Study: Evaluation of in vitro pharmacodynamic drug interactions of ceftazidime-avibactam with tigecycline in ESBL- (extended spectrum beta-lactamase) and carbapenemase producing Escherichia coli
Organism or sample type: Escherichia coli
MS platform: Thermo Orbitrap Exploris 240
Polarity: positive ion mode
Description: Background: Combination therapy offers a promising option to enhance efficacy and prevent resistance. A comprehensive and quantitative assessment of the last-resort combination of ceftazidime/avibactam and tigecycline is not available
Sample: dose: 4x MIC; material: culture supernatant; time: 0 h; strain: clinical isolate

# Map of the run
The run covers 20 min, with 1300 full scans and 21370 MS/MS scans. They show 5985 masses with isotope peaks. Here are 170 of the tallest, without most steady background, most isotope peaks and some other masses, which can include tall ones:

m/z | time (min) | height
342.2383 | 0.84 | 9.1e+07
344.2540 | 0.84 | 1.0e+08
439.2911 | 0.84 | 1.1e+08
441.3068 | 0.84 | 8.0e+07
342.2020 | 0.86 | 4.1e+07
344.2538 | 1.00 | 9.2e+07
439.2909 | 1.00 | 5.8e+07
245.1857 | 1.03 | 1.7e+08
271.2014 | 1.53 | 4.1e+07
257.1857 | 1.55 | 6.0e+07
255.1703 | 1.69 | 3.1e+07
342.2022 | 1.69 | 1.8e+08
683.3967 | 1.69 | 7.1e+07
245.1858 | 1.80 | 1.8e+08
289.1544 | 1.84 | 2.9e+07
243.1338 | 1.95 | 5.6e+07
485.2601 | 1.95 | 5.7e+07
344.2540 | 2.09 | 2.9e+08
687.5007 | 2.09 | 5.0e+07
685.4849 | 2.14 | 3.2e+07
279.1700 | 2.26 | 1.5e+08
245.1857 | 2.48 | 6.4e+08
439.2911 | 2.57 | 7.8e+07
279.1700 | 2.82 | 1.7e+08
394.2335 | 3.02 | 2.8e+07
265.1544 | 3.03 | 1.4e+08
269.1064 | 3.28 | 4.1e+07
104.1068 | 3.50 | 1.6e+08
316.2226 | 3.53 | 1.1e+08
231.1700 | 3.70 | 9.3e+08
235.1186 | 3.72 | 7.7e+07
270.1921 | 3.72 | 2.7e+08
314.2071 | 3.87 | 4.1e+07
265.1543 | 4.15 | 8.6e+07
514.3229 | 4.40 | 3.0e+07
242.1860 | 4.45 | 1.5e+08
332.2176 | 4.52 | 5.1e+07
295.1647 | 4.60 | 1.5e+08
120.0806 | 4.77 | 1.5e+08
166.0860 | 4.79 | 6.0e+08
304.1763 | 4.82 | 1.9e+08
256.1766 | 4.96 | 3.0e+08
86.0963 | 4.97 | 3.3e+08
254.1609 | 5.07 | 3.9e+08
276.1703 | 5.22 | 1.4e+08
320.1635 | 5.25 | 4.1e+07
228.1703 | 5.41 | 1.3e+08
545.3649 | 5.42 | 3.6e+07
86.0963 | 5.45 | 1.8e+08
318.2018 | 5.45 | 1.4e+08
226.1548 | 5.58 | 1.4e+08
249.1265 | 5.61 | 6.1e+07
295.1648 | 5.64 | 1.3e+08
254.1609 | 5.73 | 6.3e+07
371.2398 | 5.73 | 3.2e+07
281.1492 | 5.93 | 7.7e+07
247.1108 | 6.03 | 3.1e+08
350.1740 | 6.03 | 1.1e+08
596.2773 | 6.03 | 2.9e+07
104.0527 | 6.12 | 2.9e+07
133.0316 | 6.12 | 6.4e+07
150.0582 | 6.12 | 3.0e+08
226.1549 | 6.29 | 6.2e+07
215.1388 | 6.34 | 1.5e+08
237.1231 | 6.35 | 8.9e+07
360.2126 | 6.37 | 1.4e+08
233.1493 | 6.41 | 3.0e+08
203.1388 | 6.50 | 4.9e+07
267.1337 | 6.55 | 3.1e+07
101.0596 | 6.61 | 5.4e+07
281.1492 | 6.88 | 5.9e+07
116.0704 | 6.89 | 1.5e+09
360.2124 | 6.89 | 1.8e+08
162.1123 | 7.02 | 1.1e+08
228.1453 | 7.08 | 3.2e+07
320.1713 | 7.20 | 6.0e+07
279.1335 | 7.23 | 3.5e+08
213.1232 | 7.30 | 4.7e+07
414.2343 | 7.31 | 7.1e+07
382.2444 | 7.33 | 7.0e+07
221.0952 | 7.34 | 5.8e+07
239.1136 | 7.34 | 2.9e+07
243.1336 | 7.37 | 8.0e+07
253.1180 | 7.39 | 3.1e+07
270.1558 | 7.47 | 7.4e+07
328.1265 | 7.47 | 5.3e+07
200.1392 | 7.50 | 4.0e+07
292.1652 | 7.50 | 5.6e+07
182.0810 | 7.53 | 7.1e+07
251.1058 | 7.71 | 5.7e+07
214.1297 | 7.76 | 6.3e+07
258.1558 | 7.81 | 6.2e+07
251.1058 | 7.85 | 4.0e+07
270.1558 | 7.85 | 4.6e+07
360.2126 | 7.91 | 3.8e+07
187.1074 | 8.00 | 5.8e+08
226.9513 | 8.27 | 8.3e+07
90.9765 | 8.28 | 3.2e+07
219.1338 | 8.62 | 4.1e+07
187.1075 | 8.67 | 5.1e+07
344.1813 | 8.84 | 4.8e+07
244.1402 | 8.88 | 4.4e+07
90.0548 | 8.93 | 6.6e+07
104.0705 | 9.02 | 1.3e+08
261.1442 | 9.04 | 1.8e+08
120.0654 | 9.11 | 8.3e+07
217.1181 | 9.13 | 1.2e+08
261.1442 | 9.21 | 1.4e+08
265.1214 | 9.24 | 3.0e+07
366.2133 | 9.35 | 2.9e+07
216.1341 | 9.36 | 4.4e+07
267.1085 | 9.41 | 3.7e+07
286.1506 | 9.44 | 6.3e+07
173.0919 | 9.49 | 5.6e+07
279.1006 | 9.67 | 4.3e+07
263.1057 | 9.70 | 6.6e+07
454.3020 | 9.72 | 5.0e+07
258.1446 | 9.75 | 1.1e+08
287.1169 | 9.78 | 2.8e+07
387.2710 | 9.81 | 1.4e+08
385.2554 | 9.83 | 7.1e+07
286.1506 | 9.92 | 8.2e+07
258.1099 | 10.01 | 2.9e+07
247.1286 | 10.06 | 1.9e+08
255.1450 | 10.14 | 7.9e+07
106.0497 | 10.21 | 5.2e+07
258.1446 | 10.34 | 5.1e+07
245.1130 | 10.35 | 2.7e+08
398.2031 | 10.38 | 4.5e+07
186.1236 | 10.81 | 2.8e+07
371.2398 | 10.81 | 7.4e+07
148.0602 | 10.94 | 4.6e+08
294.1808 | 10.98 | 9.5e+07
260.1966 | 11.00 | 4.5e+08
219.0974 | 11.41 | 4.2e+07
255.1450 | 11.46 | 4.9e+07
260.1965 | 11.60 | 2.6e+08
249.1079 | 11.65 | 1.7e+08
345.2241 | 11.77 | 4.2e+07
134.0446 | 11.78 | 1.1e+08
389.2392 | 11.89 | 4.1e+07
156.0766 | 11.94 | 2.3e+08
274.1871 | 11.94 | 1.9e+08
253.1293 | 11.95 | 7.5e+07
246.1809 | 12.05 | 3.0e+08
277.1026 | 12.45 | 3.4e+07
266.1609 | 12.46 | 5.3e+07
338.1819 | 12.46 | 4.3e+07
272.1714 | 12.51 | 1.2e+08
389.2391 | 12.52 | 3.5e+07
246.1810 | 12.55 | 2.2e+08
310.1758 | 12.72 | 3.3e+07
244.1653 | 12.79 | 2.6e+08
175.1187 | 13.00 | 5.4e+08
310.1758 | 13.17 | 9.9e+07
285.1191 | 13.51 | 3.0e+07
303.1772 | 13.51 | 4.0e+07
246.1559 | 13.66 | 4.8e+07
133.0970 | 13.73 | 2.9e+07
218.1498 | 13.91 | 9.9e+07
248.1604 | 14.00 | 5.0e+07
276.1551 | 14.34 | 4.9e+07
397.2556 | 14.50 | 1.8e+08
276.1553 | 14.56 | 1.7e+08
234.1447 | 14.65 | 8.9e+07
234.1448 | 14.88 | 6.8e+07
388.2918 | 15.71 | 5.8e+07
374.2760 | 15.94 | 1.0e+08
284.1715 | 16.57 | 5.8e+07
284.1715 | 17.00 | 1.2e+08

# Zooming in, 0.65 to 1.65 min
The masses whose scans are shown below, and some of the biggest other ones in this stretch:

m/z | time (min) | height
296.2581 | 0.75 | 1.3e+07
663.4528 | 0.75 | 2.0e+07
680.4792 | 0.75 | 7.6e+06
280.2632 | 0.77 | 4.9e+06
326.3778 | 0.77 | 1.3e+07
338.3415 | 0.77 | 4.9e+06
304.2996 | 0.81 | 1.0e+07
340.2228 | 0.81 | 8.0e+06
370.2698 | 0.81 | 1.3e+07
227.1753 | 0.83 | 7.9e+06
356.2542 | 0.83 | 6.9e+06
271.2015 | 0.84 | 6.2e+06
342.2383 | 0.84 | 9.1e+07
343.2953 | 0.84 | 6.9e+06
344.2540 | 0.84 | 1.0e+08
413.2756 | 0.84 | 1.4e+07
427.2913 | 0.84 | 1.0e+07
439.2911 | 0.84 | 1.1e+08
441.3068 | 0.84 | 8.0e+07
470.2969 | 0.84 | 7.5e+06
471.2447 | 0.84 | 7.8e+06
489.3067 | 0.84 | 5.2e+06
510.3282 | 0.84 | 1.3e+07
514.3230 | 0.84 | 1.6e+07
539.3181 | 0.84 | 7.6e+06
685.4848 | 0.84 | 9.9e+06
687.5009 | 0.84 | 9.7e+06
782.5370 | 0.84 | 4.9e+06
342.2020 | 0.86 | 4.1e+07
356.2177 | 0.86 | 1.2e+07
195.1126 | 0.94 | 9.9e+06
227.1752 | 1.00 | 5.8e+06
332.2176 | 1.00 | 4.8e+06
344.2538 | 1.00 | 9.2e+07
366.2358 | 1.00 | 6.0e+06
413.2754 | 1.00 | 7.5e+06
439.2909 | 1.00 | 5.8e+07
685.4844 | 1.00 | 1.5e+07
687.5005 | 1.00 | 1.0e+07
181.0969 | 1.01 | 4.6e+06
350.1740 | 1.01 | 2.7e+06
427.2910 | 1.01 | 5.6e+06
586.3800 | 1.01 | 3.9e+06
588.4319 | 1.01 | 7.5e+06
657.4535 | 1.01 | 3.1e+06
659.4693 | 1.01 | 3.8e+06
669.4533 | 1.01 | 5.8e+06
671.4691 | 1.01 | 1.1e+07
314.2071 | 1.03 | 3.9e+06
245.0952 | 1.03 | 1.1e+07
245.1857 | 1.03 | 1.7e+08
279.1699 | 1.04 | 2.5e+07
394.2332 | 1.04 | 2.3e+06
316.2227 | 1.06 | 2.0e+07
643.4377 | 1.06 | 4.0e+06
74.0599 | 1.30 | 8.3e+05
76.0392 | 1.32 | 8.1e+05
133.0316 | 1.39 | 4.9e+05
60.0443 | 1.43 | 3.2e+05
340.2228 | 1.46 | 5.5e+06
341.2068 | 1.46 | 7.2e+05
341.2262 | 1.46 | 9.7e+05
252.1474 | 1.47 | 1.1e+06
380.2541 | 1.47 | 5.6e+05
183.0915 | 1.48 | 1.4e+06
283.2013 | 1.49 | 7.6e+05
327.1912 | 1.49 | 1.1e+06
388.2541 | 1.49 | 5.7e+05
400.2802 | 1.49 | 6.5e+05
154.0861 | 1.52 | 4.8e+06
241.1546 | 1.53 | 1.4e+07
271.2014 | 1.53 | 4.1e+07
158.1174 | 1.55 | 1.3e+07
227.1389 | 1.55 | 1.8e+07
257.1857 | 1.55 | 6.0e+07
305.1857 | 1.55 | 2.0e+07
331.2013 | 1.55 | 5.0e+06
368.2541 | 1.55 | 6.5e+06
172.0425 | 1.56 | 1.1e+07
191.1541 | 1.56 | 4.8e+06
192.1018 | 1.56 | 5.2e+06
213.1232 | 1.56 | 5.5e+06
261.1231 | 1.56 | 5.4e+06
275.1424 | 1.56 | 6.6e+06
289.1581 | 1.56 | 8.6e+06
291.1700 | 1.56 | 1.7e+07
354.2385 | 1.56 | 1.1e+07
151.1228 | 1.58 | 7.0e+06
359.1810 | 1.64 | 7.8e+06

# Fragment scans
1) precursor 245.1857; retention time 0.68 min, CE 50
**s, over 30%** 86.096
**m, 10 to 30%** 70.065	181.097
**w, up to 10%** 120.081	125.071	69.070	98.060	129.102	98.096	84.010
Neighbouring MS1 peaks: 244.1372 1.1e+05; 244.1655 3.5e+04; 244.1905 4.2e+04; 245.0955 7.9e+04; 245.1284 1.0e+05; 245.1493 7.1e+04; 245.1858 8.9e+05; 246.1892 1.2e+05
Tentatively H-Leu-Ile-OH, CCC(C)C(NC(=O)C(N)CC(C)C)C(=O)O or a related isomer (C12H24N2O3, [M+H]+). Class: Carboxylic acids and derivatives.
Assigned peaks:
m/z 69.070 C5H9+ (loss of C7H16N2O3)
m/z 70.065 C4H8N+ (loss of C8H17NO3)
m/z 86.096 C5H12N+ (loss of C7H13NO3)
m/z 98.060 C5H8NO+ (loss of C7H17NO2)
m/z 120.081 C8H10N+
m/z 125.071 C6H9N2O+

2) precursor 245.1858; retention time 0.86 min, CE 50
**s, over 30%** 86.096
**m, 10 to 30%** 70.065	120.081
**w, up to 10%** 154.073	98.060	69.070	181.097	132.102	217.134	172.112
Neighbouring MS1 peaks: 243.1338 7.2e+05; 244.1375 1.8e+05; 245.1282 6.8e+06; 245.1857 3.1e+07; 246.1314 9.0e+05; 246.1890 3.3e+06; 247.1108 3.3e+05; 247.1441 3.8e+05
Ion C12H25N2O3+, likely [M+H]+ of C12H24N2O3; structure open. Class: Carboxylic acids and derivatives.
Ranked candidates for C12H24N2O3 [M+H]+:
Isoleucylisoleucine, CCC(C)C(N)C(=O)NC(C(=O)O)C(C)CC (0.08)
H-Leu-Ile-OH, CCC(C)C(NC(=O)C(N)CC(C)C)C(=O)O (0.06)
Leucylleucine, CC(C)CC(N)C(=O)NC(CC(C)C)C(=O)O (0.05)
H-Ile-Leu-OH, CCC(C)C(N)C(=O)NC(CC(C)C)C(=O)O (0.04)
other (0.77)
Assigned peaks:
m/z 70.065 C4H8N+ (loss of C8H17NO3)
m/z 86.096 C5H12N+ (loss of C7H13NO3)
m/z 98.060 C5H8NO+ (loss of C7H17NO2)
m/z 120.081 C8H10N+

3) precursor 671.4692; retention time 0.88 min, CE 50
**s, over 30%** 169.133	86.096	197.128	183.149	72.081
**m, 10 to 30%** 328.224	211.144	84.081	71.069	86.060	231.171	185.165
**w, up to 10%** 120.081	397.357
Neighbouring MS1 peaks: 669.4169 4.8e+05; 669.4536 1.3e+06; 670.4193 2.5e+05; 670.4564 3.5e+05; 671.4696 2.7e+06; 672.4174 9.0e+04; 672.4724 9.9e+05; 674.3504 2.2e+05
Tentative formulas, best first: C33H63N6O8+, score 0.66. Top candidate: [M+H]+ of C33H62N6O8. Under C33H63N6O8+: fragment formulas: 397.357 C27H45N2+, 328.224 C16H30N3O4+, 231.171 C11H23N2O3+, 211.144 C11H19N2O2+, 197.128 C10H17N2O2+, 185.165 C10H21N2O+, 183.149 C10H19N2O+, 169.133 C9H17N2O+, 120.081 C8H10N+, 86.096 C5H12N+, 86.060 C4H8NO+, 84.081 C5H10N+, 72.081 C4H10N+. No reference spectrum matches.

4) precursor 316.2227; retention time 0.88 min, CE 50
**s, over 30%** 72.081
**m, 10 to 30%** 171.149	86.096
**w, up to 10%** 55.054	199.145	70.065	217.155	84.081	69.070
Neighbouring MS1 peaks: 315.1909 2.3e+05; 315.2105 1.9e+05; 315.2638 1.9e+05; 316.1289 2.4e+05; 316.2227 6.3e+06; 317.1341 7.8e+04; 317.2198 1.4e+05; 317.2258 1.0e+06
[M+H]+ of C15H29N3O4; probably CC(C)C(N)C(=O)NC(C(=O)NC(C(=O)O)C(C)C)C(C)C or a near isomer. Class: Polypeptides.
Assigned peaks:
m/z 55.054 C4H7+
m/z 72.081 C4H10N+
m/z 86.096 C5H12N+
m/z 171.149 C9H19N2O+ (loss of C6H11NO3)

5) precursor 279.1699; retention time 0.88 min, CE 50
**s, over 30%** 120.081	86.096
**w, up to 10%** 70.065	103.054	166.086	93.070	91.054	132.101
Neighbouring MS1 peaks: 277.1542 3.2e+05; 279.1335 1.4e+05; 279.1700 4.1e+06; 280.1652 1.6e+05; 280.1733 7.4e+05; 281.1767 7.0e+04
Tentatively H-Phe-Leu-OH, CC(C)CC(NC(=O)C(N)Cc1ccccc1)C(=O)O or a related isomer (C15H22N2O3, [M+H]+). Class: Carboxylic acids and derivatives.
Assigned peaks:
m/z 70.065 C4H8N+
m/z 86.096 C5H12N+ (loss of C10H11NO3)
m/z 103.054 C8H7+ (loss of C7H16N2O3)
m/z 120.081 C8H10N+ (loss of C7H13NO3)

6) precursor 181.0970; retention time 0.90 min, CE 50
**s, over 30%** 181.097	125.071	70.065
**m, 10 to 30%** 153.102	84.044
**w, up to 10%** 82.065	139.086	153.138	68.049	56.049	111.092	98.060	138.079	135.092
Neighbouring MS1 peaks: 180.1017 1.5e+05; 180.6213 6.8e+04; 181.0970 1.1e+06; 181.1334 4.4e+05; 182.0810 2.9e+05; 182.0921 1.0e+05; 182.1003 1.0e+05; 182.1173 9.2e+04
Ion formula C9H13N2O2+; adduct and structure open. Possibly formed in the source.
Assigned peaks:
m/z 56.049 C3H6N+ (loss of C6H7NO2)
m/z 68.049 C4H6N+ (loss of C5H7NO2)
m/z 70.065 C4H8N+ (loss of C5H5NO2)
m/z 82.065 C5H8N+ (loss of C4H5NO2)
m/z 84.044 C4H6NO+ (loss of C5H7NO)
m/z 98.060 C5H8NO+ (loss of C4H5NO)
m/z 111.092 C6H11N2+ (loss of C3H2O2)
m/z 125.071 C6H9N2O+ (loss of C3H4O)
m/z 135.092 C8H11N2+ (loss of CH2O2)
m/z 139.086 C7H11N2O+ (loss of C2H2O)
m/z 153.102 C8H13N2O+ (loss of CO)
m/z 181.097 precursor

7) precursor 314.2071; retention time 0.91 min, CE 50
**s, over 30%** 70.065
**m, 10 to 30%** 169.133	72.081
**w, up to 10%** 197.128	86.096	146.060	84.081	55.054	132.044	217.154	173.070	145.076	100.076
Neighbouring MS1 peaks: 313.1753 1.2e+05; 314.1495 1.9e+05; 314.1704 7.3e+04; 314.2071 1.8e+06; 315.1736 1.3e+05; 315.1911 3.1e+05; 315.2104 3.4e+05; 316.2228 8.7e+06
Tentatively Pro-Val-Val, CC(C)C(NC(=O)C(NC(=O)C1CCCN1)C(C)C)C(=O)O or a related isomer (C15H27N3O4, [M+H]+).
Assigned peaks:
m/z 70.065 C4H8N+
m/z 72.081 C4H10N+
m/z 169.133 C9H17N2O+ (loss of C6H11NO3)

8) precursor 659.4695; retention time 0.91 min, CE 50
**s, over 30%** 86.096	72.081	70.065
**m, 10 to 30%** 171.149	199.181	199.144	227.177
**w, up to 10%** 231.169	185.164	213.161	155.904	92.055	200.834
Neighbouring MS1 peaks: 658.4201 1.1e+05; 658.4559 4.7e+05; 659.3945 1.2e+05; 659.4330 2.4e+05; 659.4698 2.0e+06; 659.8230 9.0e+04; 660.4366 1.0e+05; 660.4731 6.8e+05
Best ion formula, uncertain: C32H63N6O8+.
Ranked candidates for C16H31N3O4 [2M+H]+:
Val-Leu-Val, CC(C)CC(NC(=O)C(N)C(C)C)C(=O)NC(C(=O)O)C(C)C (0.18)
Val-Val-Ile, CCC(C)C(NC(=O)C(NC(=O)C(N)C(C)C)C(C)C)C(=O)O (0.08)
Val-Ile-Val, CCC(C)C(NC(=O)C(N)C(C)C)C(=O)NC(C(=O)O)C(C)C (0.05)
Val-Val-Leu, CC(C)CC(NC(=O)C(NC(=O)C(N)C(C)C)C(C)C)C(=O)O (0.04)
other (0.65)
Assigned peaks:
m/z 70.065 C4H8N+
m/z 72.081 C4H10N+
m/z 86.096 C5H12N+
m/z 171.149 C9H19N2O+
m/z 185.164 C10H21N2O+
m/z 199.144 C10H19N2O2+
m/z 199.181 C11H23N2O+
m/z 231.169 C11H23N2O3+

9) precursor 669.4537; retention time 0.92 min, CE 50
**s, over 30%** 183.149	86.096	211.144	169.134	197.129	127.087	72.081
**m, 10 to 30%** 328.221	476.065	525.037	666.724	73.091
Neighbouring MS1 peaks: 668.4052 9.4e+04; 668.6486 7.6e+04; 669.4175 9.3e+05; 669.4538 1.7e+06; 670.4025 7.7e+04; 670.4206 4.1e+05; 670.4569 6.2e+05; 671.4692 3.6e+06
Ion C33H61N6O8+, likely [M+H]+ of C33H60N6O8; structure open.
Assigned peaks:
m/z 72.081 C4H10N+
m/z 86.096 C5H12N+
m/z 127.087 C6H11N2O+
m/z 169.134 C9H17N2O+
m/z 183.149 C10H19N2O+
m/z 197.129 C10H17N2O2+
m/z 211.144 C11H19N2O2+
m/z 328.221 C14H28N6O3+•

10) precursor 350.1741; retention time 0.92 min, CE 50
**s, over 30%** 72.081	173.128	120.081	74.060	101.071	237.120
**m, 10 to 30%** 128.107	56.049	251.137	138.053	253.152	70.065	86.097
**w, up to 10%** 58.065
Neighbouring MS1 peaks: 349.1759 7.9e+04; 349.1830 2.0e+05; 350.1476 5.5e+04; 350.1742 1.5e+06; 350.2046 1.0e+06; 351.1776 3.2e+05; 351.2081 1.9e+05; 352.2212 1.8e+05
Best ion formula, uncertain: C14H28N3O5S+.
Assigned peaks:
m/z 56.049 C3H6N+
m/z 58.065 C3H8N+
m/z 70.065 C4H8N+
m/z 72.081 C4H10N+
m/z 74.060 C3H8NO+
m/z 86.097 C5H12N+
m/z 101.071 C4H9N2O+
m/z 120.081 C8H10N+
m/z 128.107 C7H14NO+
m/z 173.128 C8H17N2O2+ (loss of C6H11NO3S)

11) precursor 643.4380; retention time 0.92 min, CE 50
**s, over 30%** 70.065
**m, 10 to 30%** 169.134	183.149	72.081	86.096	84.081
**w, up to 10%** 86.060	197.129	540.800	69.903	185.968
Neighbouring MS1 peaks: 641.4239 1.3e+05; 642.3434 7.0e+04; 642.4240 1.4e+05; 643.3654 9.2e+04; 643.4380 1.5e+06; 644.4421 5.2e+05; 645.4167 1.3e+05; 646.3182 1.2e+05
Best ion formula, uncertain: C31H59N6O8+.
Assigned peaks:
m/z 70.065 C4H8N+
m/z 72.081 C4H10N+
m/z 84.081 C5H10N+
m/z 86.060 C4H8NO+
m/z 86.096 C5H12N+
m/z 169.134 C9H17N2O+
m/z 183.149 C10H19N2O+

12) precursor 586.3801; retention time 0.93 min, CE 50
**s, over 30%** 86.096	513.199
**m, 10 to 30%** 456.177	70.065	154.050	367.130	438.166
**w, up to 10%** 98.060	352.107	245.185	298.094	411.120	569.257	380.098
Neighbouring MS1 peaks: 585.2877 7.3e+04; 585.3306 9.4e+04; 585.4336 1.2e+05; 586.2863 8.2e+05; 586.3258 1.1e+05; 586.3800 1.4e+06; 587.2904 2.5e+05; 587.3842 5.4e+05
Best ion formula, uncertain: C28H52N5O8+. This spectrum alone may not be enough to confirm it.
Assigned peaks:
m/z 70.065 C4H8N+
m/z 86.096 C5H12N+
m/z 98.060 C5H8NO+
m/z 154.050 C7H8NO3+
m/z 245.185 C12H25N2O3+

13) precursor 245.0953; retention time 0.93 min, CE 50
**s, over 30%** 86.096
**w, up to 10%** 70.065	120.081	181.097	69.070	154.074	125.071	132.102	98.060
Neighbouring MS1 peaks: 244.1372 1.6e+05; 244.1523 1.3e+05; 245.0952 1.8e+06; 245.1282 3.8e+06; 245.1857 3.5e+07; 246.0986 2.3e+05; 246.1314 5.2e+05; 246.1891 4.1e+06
Ion C10H17N2O3S+, likely [M+H]+ of C10H16N2O3S; structure open. Class: Carboxylic acids and derivatives. The spectrum may be mixed.
Ranked candidates for C10H16N2O3S [M+H]+:
Cyclo(L-Pro-OMet), C[S+]([O-])CCC1NC(=O)C2CCCN2C1=O (0.15)
other (0.85)
Assigned peaks:
m/z 70.065 C4H8N+ (loss of C6H9NO3S)
m/z 86.096 C5H12N+ (loss of C5H5NO3S)
m/z 120.081 C8H10N+ (loss of C2H7NO3S)
m/z 181.097 C9H13N2O2+ (loss of CH4OS)

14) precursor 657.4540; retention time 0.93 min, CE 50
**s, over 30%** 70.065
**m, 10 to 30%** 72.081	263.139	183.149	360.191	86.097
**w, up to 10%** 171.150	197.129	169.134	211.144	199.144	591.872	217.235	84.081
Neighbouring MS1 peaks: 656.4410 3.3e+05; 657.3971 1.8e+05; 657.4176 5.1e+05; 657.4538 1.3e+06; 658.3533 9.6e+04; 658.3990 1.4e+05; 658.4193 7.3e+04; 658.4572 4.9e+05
Small ions: 169.134 C9H17N2O+, 86.097 C5H12N+, 72.081 C4H10N+, 70.065 C4H8N+. Possible markers: 70.065 (proline immonium). Tentative formulas, best first: C32H61N6O8+, score 0.46. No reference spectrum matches.

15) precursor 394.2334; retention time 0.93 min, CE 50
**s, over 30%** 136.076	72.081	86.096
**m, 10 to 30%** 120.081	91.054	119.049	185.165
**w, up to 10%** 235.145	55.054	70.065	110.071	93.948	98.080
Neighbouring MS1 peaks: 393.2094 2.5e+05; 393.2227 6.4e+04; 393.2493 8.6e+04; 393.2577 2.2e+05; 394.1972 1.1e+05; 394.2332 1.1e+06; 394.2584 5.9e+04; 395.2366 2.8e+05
Tentatively Tyr-Val-Leu, CC(C)CC(NC(=O)C(NC(=O)C(N)Cc1ccc(O)cc1)C(C)C)C(=O)O or a related isomer (C20H31N3O5, [M+H]+).
Ranked candidates for C20H31N3O5 [M+H]+:
Tyr-Val-Leu, CC(C)CC(NC(=O)C(NC(=O)C(N)Cc1ccc(O)cc1)C(C)C)C(=O)O (0.25)
Tyr-Val-Ile, CCC(C)C(NC(=O)C(NC(=O)C(N)Cc1ccc(O)cc1)C(C)C)C(=O)O (0.07)
other (0.68)
Assigned peaks:
m/z 55.054 C4H7+
m/z 70.065 C4H8N+
m/z 72.081 C4H10N+
m/z 86.096 C5H12N+
m/z 91.054 C7H7+
m/z 110.071 C5H8N3+
m/z 119.049 C8H7O+
m/z 120.081 C8H10N+
m/z 136.076 C8H10NO+
m/z 185.165 C10H21N2O+
m/z 235.145 C13H19N2O2+ (loss of C7H13NO3)

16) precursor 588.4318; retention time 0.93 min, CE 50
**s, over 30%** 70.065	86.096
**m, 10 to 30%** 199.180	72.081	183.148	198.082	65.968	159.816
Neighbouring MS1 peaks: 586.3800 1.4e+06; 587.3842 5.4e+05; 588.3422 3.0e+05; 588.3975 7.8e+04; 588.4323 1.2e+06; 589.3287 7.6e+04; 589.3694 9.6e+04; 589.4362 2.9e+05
Small ions: 86.096 C5H12N+, 72.081 C4H10N+, 70.065 C4H8N+. Possible markers: 86.096 (leucine or isoleucine immonium), 70.065 (proline immonium). Formula: undetermined. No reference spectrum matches.

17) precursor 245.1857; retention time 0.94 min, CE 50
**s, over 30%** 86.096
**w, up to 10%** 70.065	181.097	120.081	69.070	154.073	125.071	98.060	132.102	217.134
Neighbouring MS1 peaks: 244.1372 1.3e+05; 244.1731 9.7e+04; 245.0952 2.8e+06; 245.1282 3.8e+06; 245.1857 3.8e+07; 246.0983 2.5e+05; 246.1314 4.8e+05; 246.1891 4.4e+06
Ion C12H25N2O3+, likely [M+H]+ of C12H24N2O3; structure open.
Assigned peaks:
m/z 69.070 C5H9+ (loss of C7H16N2O3)
m/z 70.065 C4H8N+ (loss of C8H17NO3)
m/z 86.096 C5H12N+ (loss of C7H13NO3)
m/z 120.081 C8H10N+

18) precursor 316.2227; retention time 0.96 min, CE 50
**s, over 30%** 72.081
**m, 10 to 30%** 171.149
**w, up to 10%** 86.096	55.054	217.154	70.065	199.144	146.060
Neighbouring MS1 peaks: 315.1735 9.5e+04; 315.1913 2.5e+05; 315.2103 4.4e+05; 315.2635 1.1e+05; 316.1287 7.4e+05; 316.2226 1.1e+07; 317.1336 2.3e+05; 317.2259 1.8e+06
[M+H]+ of C15H29N3O4; probably CC(C)C(N)C(=O)NC(C(=O)NC(C(=O)O)C(C)C)C(C)C or a near isomer. Class: Polypeptides.
Assigned peaks:
m/z 55.054 C4H7+
m/z 72.081 C4H10N+
m/z 86.096 C5H12N+
m/z 171.149 C9H19N2O+ (loss of C6H11NO3)

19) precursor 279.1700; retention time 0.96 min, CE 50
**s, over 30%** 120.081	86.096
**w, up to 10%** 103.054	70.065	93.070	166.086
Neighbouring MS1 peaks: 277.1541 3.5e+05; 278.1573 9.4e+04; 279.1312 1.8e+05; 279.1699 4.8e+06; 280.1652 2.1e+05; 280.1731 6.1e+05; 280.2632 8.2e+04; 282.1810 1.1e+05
Tentatively H-Phe-Leu-OH, CC(C)CC(NC(=O)C(N)Cc1ccccc1)C(=O)O or a related isomer (C15H22N2O3, [M+H]+). Class: Carboxylic acids and derivatives.
Assigned peaks:
m/z 70.065 C4H8N+
m/z 86.096 C5H12N+ (loss of C10H11NO3)
m/z 103.054 C8H7+ (loss of C7H16N2O3)
m/z 120.081 C8H10N+ (loss of C7H13NO3)

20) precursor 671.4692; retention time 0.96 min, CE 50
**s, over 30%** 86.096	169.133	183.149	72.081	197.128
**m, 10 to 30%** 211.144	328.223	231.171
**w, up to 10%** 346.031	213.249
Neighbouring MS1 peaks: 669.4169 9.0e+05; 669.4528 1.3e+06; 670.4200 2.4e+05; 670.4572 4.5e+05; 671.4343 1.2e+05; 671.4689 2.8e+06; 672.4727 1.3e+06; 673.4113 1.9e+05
Tentative formulas, best first: C33H63N6O8+, score 0.64. Top candidate: [M+H]+ of C33H62N6O8. Under C33H63N6O8+: fragments: 328.223 C16H30N3O4+, 231.171 C11H23N2O3+, 211.144 C11H19N2O2+, 197.128 C10H17N2O2+, 183.149 C10H19N2O+, 169.133 C9H17N2O+, 86.096 C5H12N+, 72.081 C4H10N+. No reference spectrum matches.

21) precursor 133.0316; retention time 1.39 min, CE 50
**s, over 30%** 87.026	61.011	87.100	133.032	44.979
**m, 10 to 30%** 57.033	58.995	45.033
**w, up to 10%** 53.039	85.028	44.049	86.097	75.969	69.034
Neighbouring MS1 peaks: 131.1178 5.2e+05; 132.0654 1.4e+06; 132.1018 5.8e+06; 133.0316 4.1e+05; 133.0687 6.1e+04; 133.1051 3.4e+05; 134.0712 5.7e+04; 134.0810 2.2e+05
Ion C5H9O2S+, likely [M+H]+ of C5H8O2S; structure open.
Ranked candidates for C5H8O2S [M+H]+:
3-methylsulfanyloxolan-2-one, CSC1CCOC1=O (0.19)
other (0.81)
Assigned peaks:
m/z 44.979 CHS+ (loss of C4H8O2)
m/z 45.033 C2H5O+ (loss of C3H4OS)
m/z 53.039 C4H5+ (loss of CH4O2S)
m/z 57.033 C3H5O+ (loss of C2H4OS)
m/z 58.995 C2H3S+ (loss of C3H6O2)
m/z 61.011 C2H5S+ (loss of C3H4O2)
m/z 69.034 C4H5O+ (loss of CH4OS)
m/z 85.028 C4H5O2+ (loss of CH4S)
m/z 87.026 C4H7S+ (loss of CH2O2)
m/z 133.032 precursor

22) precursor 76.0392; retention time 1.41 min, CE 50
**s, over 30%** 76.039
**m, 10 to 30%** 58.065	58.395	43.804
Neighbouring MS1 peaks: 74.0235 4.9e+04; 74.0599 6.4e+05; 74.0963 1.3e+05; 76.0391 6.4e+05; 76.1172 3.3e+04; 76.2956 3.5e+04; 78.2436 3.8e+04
Best ion formula, uncertain: C2H6NO2+. A better scan would help confirm this.

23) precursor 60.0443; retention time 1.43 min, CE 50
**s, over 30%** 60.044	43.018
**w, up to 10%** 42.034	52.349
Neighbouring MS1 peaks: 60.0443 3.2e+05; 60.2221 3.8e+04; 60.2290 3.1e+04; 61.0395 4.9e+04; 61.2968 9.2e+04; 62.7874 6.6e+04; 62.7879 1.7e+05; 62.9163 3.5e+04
Likely Acetamide, CC(N)=O (C2H5NO, [M+H]+). Class: Carboximidic acids and derivatives.
Ranked candidates for C2H5NO [M+H]+:
Acetamide, CC(N)=O (0.81)
other (0.19)
Assigned peaks:
m/z 42.034 C2H4N+ (loss of H2O)
m/z 43.018 C2H3O+ (loss of NH3)
m/z 60.044 precursor

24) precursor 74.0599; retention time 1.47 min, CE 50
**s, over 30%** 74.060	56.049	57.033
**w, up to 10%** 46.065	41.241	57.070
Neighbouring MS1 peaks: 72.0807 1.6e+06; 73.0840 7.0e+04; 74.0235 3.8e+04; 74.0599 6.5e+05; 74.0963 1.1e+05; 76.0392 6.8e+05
Ion C3H8NO+, likely [M+H]+ of C3H7NO; structure open.
Ranked candidates for C3H7NO [M+H]+:
Aminoacetone, CC(=O)CN (0.39)
Propanamide, CCC(N)=O (0.09)
2-aminoprop-2-en-1-ol, C=C(N)CO (0.03)
other (0.49)
Assigned peaks:
m/z 46.065 C2H8N+ (loss of CO)
m/z 56.049 C3H6N+ (loss of H2O)
m/z 57.033 C3H5O+ (loss of NH3)
m/z 74.060 precursor

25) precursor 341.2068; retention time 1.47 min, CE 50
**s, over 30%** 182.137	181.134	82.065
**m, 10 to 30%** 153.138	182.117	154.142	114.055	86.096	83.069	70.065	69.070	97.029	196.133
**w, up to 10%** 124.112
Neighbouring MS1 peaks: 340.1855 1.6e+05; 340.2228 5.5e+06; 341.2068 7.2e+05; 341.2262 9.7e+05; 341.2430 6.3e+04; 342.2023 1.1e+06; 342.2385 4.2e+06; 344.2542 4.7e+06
Best ion formula, uncertain: C17H29N2O5+. Another ion of the same compound would help confirm this. The spectrum may be mixed.
Assigned peaks:
m/z 69.070 C5H9+
m/z 70.065 C4H8N+
m/z 82.065 C5H8N+
m/z 86.096 C5H12N+
m/z 97.029 C5H5O2+
m/z 114.055 C5H8NO2+
m/z 124.112 C8H14N+
m/z 153.138 C9H17N2+ (loss of C8H12O5)
m/z 181.134 C10H17N2O+ (loss of C7H12O4)
m/z 182.117 C10H16NO2+ (loss of C7H13NO3)
m/z 196.133 C11H18NO2+ (loss of C6H11NO3)

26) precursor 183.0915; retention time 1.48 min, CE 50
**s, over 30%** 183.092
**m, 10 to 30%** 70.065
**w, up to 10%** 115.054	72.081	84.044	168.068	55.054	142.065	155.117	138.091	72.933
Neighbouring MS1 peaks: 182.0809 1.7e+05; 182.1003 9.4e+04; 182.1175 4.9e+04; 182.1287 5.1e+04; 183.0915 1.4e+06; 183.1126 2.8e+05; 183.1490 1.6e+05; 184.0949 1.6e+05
Ion formula C12H11N2+; adduct and structure open.

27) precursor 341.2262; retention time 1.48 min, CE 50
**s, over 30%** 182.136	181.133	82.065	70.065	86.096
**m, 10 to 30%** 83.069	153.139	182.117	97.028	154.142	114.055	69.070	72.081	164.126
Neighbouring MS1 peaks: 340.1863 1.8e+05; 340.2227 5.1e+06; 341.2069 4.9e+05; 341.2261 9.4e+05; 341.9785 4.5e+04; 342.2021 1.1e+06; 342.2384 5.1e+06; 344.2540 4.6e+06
Ion C17H30N3O4+, likely [M+H]+ of C17H29N3O4; structure open. The selected precursor is its M+1 isotope peak.

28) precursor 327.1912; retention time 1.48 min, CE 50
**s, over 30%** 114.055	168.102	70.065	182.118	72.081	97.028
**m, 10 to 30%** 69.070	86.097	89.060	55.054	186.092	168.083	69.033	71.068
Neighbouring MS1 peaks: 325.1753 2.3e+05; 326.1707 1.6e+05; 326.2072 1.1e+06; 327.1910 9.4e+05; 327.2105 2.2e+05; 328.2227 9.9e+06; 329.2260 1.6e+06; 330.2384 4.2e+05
Best ion formula, uncertain: C16H27N2O5+.
Assigned peaks:
m/z 55.054 C4H7+
m/z 69.033 C4H5O+
m/z 69.070 C5H9+
m/z 70.065 C4H8N+
m/z 72.081 C4H10N+
m/z 86.097 C5H12N+
m/z 89.060 C4H9O2+
m/z 97.028 C5H5O2+
m/z 114.055 C5H8NO2+
m/z 168.102 C9H14NO2+ (loss of C7H13NO3)
m/z 182.118 C10H16NO2+ (loss of C6H11NO3)

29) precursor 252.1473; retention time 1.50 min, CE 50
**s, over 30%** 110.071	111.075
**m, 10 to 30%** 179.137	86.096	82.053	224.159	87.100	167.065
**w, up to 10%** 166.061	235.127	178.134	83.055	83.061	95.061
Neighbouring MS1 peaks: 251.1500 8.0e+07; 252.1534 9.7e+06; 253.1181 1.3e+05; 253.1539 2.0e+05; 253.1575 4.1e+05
Small ions: 110.071 C5H8N3+, 95.061 C5H7N2+, 86.096 C5H12N+. Possible markers: 110.071 (histidine immonium), 86.096 (leucine or isoleucine immonium). Formula: undetermined. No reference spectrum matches. The spectrum may be mixed.

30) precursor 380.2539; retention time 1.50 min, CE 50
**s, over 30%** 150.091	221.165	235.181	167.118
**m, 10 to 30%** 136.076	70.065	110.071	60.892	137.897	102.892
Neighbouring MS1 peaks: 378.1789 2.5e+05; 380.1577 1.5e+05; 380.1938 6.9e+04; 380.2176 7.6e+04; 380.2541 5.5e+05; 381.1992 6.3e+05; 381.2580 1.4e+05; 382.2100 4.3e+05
Best ion formula, uncertain: C20H34N3O4+.
Assigned peaks:
m/z 70.065 C4H8N+
m/z 110.071 C5H8N3+
m/z 136.076 C8H10NO+
m/z 150.091 C9H12NO+
m/z 167.118 C9H15N2O+
m/z 221.165 C13H21N2O+ (loss of C7H13NO3)
m/z 235.181 C14H23N2O+ (loss of C6H11NO3)

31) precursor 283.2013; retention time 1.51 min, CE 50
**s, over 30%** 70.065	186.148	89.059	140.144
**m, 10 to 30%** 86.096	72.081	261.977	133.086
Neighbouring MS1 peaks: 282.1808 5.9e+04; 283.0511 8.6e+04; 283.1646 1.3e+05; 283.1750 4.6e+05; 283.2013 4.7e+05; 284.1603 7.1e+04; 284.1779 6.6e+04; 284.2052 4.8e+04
Ion C15H27N2O3+, likely [M+H]+ of C15H26N2O3; structure open. Class: Carboxylic acids and derivatives. The spectrum may be mixed.
Assigned peaks:
m/z 70.065 C4H8N+
m/z 72.081 C4H10N+
m/z 86.096 C5H12N+ (loss of C10H15NO3)
m/z 140.144 C9H18N+ (loss of C6H9NO3)
m/z 186.148 C10H20NO2+ (loss of C5H7NO)

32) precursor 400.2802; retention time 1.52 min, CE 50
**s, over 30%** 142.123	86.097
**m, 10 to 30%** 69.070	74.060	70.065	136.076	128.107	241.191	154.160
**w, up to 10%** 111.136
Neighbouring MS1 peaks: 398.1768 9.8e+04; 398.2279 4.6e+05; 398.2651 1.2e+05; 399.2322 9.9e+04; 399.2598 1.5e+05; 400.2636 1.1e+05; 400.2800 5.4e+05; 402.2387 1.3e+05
Tentative formulas, best first: C20H38N3O5+, score 0.81. Top candidate: [M+H]+ of C20H37N3O5. Under C20H38N3O5+: assigned product ions: 241.191 C13H25N2O2+, 154.160 C10H20N+, 142.123 C8H16NO+, 136.076 C8H10NO+, 128.107 C7H14NO+, 86.097 C5H12N+, 74.060 C3H8NO+, 70.065 C4H8N+, 69.070 C5H9+. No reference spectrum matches.

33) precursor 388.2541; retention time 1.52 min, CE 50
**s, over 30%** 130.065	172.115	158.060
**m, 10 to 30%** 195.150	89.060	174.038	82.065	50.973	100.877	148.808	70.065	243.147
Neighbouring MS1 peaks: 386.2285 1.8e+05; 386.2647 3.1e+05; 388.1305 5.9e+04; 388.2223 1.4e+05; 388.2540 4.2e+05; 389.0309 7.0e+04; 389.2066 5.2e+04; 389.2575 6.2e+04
Best ion formula, uncertain: C16H38NO9+.
Assigned peaks:
m/z 89.060 C4H9O2+
m/z 158.060 C10H8NO+

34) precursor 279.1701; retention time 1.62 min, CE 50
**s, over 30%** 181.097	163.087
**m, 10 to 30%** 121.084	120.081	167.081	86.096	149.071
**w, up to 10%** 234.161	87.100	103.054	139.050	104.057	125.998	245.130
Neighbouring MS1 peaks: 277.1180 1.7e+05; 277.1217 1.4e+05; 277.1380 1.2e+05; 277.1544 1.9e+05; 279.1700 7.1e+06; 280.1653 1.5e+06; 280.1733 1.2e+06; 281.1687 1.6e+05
Ion C15H23N2O3+, likely [M+H]+ of C15H22N2O3; structure open.
Assigned peaks:
m/z 86.096 C5H12N+ (loss of C10H11NO3)
m/z 120.081 C8H10N+ (loss of C7H13NO3)
m/z 149.071 C8H9N2O+ (loss of C7H14O2)
m/z 163.087 C9H11N2O+ (loss of C6H12O2)
m/z 167.081 C8H11N2O2+ (loss of C7H12O)
m/z 181.097 C9H13N2O2+ (loss of C6H10O)

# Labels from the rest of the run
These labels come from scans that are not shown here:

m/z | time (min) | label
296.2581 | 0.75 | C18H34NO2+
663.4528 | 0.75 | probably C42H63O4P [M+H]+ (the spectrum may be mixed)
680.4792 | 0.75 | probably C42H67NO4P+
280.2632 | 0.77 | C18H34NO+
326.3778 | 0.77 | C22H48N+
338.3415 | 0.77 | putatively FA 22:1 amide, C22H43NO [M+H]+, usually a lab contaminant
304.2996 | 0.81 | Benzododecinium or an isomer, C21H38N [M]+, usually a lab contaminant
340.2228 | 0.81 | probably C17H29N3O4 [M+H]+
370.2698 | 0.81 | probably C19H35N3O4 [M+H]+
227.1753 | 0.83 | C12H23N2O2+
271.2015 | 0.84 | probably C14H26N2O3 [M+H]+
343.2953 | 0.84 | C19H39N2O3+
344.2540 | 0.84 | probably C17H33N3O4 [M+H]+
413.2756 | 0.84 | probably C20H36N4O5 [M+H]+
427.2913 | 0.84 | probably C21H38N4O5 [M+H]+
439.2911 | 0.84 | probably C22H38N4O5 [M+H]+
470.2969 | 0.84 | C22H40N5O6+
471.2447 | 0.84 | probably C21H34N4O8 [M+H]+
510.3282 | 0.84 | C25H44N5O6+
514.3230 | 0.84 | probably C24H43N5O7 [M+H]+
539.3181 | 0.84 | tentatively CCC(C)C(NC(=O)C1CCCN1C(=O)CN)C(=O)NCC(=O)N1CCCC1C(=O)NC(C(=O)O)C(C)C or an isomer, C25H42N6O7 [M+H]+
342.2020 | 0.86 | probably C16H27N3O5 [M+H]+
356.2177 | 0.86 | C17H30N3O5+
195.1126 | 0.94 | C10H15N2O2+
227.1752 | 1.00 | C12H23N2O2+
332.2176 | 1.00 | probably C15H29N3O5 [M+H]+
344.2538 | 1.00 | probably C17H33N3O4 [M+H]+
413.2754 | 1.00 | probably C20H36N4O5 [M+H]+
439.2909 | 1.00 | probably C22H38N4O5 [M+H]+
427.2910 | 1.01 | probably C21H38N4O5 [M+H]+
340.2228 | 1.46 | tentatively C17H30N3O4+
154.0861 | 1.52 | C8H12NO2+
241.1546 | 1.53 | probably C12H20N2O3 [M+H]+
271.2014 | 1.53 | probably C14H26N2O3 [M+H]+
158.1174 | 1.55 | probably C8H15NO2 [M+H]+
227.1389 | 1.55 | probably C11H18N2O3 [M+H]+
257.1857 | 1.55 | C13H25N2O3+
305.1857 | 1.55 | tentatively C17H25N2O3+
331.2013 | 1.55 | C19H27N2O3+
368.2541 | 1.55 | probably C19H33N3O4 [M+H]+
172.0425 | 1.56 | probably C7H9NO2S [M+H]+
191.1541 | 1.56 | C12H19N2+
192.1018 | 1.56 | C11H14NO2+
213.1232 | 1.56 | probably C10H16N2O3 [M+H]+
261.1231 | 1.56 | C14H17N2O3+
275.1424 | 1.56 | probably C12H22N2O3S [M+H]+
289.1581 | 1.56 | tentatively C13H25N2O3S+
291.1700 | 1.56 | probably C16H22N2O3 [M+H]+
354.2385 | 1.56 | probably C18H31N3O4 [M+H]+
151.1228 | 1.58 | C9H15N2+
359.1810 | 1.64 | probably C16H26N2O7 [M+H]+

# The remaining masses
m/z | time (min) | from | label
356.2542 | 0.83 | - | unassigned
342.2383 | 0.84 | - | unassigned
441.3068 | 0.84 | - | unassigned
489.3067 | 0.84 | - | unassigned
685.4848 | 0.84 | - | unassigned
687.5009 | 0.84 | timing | probably [2M+H]+ of the molecule that gives 344.2540 (C17H33N3O4)
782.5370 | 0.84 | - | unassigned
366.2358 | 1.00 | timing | probably [M+Na]+ of the molecule that gives 344.2538 (C17H33N3O4)
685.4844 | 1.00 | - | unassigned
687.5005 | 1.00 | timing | probably [2M+H]+ of the molecule that gives 344.2538 (C17H33N3O4)
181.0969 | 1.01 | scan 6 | C9H13N2O2+
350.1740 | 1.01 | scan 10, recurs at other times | tentatively C14H28N3O5S+ (perhaps background, or a peak's tail)
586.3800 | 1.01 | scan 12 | tentatively C28H52N5O8+
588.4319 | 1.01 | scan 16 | unassigned
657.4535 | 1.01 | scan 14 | unassigned
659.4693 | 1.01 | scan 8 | tentatively C32H63N6O8+
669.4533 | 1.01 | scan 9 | probably C33H60N6O8 [M+H]+
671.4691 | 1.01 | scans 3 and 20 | unassigned
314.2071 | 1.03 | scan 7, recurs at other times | tentatively Pro-Val-Val or an isomer, C15H27N3O4 [M+H]+ (perhaps background, or a peak's tail)
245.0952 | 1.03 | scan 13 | probably C10H16N2O3S [M+H]+ (the spectrum may be mixed)
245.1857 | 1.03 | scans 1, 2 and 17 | tentatively H-Leu-Ile-OH or an isomer, C12H24N2O3 [M+H]+
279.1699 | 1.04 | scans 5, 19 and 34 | tentatively H-Phe-Leu-OH or an isomer, C15H22N2O3 [M+H]+
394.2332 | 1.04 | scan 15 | tentatively Tyr-Val-Leu or an isomer, C20H31N3O5 [M+H]+
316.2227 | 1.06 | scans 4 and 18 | likely CC(C)C(N)C(=O)NC(C(=O)NC(C(=O)O)C(C)C)C(C)C or an isomer, C15H29N3O4 [M+H]+
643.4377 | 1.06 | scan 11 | tentatively C31H59N6O8+
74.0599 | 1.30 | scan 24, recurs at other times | probably C3H7NO [M+H]+ (perhaps background, or a peak's tail)
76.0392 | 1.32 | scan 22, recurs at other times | tentatively C2H6NO2+ (perhaps background, or a peak's tail)
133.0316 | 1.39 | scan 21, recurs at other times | probably C5H8O2S [M+H]+ (perhaps background, or a peak's tail)
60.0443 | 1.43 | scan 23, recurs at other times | likely Acetamide, C2H5NO [M+H]+ (perhaps background, or a peak's tail)
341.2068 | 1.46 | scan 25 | tentatively C17H29N2O5+ (the spectrum may be mixed)
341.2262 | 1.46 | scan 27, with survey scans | probably an isotope peak of 340.2228
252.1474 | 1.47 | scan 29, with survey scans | probably an isotope peak of 251.1500
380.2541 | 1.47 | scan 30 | tentatively C20H34N3O4+
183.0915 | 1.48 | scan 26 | probably C12H11N2+
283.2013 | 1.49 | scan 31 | probably C15H26N2O3 [M+H]+ (the spectrum may be mixed)
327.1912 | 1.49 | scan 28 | tentatively C16H27N2O5+
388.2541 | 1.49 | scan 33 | tentatively C16H38NO9+
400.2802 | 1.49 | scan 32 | unassigned

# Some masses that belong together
- At 0.84 min, 2 masses probably come from one molecule, C17H33N3O4: 344.2540 [M+H]+ and 687.5009 [2M+H]+.
- At 1.00 min, 3 masses probably come from one molecule, C17H33N3O4: 344.2538 [M+H]+, 366.2358 [M+Na]+ and 687.5005 [2M+H]+.